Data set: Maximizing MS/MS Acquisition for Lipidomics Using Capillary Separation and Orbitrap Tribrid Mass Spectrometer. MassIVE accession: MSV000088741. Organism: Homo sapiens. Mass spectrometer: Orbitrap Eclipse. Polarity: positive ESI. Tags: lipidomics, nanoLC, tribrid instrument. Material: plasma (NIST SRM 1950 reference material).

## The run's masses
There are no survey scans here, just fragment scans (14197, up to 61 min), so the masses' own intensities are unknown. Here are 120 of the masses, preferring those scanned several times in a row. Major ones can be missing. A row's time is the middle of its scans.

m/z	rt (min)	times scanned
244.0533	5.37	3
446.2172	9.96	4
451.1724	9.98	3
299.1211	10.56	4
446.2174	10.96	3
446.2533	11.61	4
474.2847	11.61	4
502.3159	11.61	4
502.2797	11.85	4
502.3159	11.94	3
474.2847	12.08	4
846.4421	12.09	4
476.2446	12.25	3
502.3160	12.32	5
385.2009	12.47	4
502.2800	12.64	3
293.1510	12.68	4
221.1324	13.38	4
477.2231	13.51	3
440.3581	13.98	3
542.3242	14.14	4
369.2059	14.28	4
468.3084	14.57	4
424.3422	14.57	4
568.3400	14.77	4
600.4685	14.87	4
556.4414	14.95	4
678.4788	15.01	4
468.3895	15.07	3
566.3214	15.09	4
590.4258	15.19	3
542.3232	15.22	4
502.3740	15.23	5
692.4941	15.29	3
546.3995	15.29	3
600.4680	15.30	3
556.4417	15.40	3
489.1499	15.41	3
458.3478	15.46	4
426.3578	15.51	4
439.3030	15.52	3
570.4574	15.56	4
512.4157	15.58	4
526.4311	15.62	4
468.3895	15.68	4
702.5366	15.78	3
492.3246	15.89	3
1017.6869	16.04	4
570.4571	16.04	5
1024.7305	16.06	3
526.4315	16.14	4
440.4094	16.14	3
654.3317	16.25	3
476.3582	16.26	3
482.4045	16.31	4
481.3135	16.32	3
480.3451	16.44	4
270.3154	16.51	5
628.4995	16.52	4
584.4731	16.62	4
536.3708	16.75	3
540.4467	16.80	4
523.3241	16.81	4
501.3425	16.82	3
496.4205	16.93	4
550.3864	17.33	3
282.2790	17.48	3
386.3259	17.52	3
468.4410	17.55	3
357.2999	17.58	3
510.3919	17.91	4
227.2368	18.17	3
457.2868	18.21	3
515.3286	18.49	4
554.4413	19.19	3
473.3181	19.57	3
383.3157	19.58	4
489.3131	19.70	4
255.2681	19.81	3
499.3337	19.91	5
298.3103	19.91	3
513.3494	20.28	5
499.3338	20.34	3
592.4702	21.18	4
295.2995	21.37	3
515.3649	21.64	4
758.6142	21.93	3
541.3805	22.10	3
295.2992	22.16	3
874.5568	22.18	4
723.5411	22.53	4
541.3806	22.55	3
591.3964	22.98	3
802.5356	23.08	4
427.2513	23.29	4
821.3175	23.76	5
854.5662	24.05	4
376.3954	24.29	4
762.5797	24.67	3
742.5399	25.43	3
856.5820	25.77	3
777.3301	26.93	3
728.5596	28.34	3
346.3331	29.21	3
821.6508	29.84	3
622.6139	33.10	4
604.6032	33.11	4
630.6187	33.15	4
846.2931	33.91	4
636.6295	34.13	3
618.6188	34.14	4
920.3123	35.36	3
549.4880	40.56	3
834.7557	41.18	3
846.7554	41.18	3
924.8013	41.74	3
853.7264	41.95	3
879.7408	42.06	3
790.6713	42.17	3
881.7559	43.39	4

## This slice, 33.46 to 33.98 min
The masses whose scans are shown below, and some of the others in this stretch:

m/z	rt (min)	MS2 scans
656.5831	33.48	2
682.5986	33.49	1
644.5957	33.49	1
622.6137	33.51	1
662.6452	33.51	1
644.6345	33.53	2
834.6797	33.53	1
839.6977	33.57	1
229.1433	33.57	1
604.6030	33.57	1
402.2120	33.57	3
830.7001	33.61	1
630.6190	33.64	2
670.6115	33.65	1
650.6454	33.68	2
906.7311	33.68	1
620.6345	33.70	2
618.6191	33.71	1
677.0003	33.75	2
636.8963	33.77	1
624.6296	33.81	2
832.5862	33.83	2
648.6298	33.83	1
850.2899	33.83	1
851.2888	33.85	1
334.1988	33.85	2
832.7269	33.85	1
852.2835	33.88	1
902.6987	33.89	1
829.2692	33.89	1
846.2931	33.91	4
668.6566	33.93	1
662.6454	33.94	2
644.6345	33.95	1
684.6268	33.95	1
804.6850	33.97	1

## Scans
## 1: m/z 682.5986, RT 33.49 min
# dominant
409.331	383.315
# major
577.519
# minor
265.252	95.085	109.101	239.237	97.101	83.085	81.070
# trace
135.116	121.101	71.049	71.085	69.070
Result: Peaks explained: 577.519 C37H69O4+, 409.331 C25H45O4+, 383.315 C23H43O4+, 265.252 C18H33O+. C41H80NO6+; most likely C41H76O6 as [M+NH4]+. No structure assigned.

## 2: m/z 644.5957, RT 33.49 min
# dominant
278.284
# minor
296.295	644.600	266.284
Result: [M+Na]+ of Cer 40:1;O2, C40H79NO3. This ion alone may not settle the call.

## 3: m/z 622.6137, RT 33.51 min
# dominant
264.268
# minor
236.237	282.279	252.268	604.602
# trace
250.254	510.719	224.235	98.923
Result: Comes out with scan 2, and together they fit one molecule, C40H79NO3, as [M+Na]+ there and [M+H]+ here. Assigned ions: 264.268 C18H34N+, 236.237 C16H30N+. ceramide; Cer 18:1;O2/22:0; C40H79NO3; [M+H]+.

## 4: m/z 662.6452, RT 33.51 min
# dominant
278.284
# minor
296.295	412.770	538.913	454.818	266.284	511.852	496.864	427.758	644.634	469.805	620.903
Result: Peaks explained: 296.295 C19H38NO+, 278.284 C19H36N+, 266.284 C18H36N+. Tentatively the lipid Cer 43:2;O2 (C43H83NO3, [M+H]+).

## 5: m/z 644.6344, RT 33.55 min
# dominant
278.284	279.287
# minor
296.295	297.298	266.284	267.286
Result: Comes out with scan 4, and the two masses fit one molecule, C43H83NO3, as [M+H]+ there and [M+H-H2O]+ here. Assigned ions: 296.295 C19H38NO+, 278.284 C19H36N+, 266.284 C18H36N+. Tentatively the lipid Cer 43:2;O2 (C43H83NO3, [M+H-H2O]+).

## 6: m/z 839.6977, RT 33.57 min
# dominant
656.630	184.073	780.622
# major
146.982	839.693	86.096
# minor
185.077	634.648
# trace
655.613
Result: Losses from the precursor: C3H9N to 780.622. Assigned product ions: 780.622 C44H88NNaO6P+, 146.982 C2H5NaO4P+, 86.096 C5H12N+. C47H97N2NaO6P+; most likely C47H97N2O6P as [M+Na]+. No structure assigned.

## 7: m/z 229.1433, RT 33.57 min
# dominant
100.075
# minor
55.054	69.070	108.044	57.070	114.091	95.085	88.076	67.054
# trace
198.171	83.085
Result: Ion formula probably C12H21O4+. This ion alone may not settle the call. Some main peaks are unassigned, so the spectrum may be mixed.

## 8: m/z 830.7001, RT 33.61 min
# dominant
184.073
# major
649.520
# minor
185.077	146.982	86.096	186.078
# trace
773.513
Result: Fragment formulas: 184.073 C5H15NO4P+, 86.096 C5H12N+. Likely the lipid PC O-40:1 (C48H96NO7P, [M+H]+).

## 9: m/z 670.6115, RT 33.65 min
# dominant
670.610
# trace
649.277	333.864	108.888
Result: The ion is C42H81NNaO3+. This ion alone may not settle the call.

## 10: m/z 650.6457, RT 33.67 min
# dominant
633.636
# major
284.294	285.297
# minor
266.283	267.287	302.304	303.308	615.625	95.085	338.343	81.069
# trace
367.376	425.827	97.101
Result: Fragment formulas: 302.304 C18H40NO2+, 284.294 C18H38NO+, 266.283 C18H36N+, 95.085 C7H11+, 81.069 C6H9+. The ion is C42H84NO3+.

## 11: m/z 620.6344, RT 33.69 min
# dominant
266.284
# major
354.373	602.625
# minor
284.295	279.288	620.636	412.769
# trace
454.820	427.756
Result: The ion is C41H82NO2+. Likely class: Sphingolipids.
Candidates for C41H81NO2 [M+H]+, with the chance of each:
CCCCCCCCCCCCCC=CC(O)C(C)NC(=O)CCCCCCCCCCCCCCCCCCCCCC (in silico), p=21%
something else, p=79%

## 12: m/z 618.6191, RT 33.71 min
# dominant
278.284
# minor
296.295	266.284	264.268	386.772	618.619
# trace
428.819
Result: Fragment formulas: 296.295 C19H38NO+, 278.284 C19H36N+, 266.284 C18H36N+. The ion is C41H80NO2+.

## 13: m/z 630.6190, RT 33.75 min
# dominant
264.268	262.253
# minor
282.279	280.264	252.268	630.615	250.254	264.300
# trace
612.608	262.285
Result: Assigned ions: 282.279 C18H36NO+, 280.264 C18H34NO+, 264.268 C18H34N+, 262.253 C18H32N+, 252.268 C17H34N+. Lipid: Cer 42:2;O2 (C42H81NO3, [M+H-H2O]+).

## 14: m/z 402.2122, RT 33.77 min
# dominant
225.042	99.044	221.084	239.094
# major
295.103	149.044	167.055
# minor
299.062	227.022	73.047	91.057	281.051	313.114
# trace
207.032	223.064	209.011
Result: Low-mass fragments fit 149.044 C5H9O5+, 99.044 C5H7O2+.

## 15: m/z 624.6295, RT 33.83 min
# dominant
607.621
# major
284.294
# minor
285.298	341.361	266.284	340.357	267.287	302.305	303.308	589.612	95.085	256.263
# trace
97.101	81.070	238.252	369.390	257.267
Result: Fragment formulas: 340.357 C22H46NO+, 302.305 C18H40NO2+, 284.294 C18H38NO+, 266.284 C18H36N+, 256.263 C16H34NO+, 95.085 C7H11+. The ion is C40H82NO3+.

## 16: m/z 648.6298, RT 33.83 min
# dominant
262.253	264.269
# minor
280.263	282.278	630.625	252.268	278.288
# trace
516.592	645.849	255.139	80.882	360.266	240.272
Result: [M+H]+ of Cer 42:2;O2, C42H81NO3 (rule-based lipid annotation).

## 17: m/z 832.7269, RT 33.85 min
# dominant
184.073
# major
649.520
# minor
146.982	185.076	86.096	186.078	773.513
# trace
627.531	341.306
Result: Tentatively the lipid SM 42:1;O2 (C47H95N2O6P, [M+NH4]+). This ion alone may not settle the call.

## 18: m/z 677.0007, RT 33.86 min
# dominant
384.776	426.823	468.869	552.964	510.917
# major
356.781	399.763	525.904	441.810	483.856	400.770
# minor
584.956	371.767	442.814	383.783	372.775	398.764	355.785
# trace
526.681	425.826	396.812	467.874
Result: Reads as inorganic or metal-containing ion.

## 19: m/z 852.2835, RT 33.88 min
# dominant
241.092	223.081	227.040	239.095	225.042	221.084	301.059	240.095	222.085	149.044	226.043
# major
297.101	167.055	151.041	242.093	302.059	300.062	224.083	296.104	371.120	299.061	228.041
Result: Low-mass fragments fit 149.044 C5H9O5+.

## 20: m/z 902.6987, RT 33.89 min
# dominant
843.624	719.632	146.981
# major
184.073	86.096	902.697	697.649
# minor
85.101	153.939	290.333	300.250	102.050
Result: Losses from the precursor: C3H9N to 843.624. Low-mass fragments fit 86.096 C5H12N+, 85.101 C6H13+.

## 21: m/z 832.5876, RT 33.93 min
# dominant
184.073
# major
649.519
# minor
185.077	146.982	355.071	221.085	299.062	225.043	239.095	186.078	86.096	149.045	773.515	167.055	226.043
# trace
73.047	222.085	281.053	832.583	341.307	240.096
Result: C48H83NO8P+; most likely C48H82NO8P as [M+H]+. No structure assigned. Likely class: Glycerophospholipids. This scan alone may not settle the call.

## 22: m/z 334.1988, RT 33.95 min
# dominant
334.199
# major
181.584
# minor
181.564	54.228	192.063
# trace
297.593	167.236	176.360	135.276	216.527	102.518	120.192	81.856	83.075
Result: Ion formula probably C17H29NNaO4+. This ion alone may not settle the call.

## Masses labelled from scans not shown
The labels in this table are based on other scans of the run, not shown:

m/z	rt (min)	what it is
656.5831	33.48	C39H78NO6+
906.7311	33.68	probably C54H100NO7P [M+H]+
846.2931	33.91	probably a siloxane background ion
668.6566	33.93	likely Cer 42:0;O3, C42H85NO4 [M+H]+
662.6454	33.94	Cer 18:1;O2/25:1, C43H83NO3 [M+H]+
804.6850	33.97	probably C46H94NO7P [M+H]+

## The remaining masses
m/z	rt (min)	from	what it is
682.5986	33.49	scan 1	probably C41H76O6 [M+NH4]+
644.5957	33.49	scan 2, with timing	probably [M+Na]+ of the molecule that gives 622.6137 (Cer 18:1;O2/22:0)
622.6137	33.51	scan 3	Cer 18:1;O2/22:0, C40H79NO3 [M+H]+
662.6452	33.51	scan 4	tentatively Cer 43:2;O2, C43H83NO3 [M+H]+
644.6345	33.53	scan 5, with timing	probably [M+H-H2O]+ of the molecule that gives 662.6452 (tentatively Cer 43:2;O2)
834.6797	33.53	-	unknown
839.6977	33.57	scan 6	probably C47H97N2O6P [M+Na]+
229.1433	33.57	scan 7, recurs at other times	tentatively C12H21O4+ (the spectrum may be mixed) (perhaps background, or a peak's tail)
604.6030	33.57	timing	probably [M+H-H2O]+ of the molecule that gives 622.6137 (Cer 18:1;O2/22:0)
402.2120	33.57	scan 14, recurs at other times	unknown (perhaps background, or a peak's tail)
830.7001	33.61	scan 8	likely PC O-40:1, C48H96NO7P [M+H]+
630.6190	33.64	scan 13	Cer 42:2;O2, C42H81NO3 [M+H-H2O]+
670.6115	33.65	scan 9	probably C42H81NNaO3+
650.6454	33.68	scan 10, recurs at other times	probably C42H84NO3+ (perhaps background, or a peak's tail)
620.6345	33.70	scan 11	C41H82NO2+
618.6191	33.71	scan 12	C41H80NO2+
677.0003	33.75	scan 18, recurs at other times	probably an inorganic or metal-containing ion (perhaps background, or a peak's tail)
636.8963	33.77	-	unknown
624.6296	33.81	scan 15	probably C40H82NO3+
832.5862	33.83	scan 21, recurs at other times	probably C48H82NO8P [M+H]+ (perhaps background, or a peak's tail)
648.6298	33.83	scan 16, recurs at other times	Cer 42:2;O2, C42H81NO3 [M+H]+ (perhaps background, or a peak's tail)
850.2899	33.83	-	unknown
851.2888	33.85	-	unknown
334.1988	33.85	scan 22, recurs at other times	tentatively C17H29NNaO4+ (perhaps background, or a peak's tail)
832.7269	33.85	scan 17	tentatively SM 42:1;O2, C47H95N2O6P [M+NH4]+
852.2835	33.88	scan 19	unknown
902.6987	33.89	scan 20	unknown
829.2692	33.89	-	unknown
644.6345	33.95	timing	probably [M+H-H2O]+ of the molecule that gives 662.6454 (Cer 18:1;O2/25:1)
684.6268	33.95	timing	probably [M+Na]+ of the molecule that gives 662.6454 (Cer 18:1;O2/25:1)

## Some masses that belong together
- At 33.51 min, 3 masses probably come from one molecule, Cer 18:1;O2/22:0 (C40H79NO3): 622.6137 [M+H]+, 644.5957 [M+Na]+ and 604.6030 [M+H-H2O]+.
- At 33.51 min, 2 masses probably come from one molecule, tentatively Cer 43:2;O2 (C43H83NO3): 662.6452 [M+H]+ and 644.6345 [M+H-H2O]+.
- At 33.94 min, 3 masses probably come from one molecule, Cer 18:1;O2/25:1 (C43H83NO3): 662.6454 [M+H]+, 684.6268 [M+Na]+ and 644.6345 [M+H-H2O]+.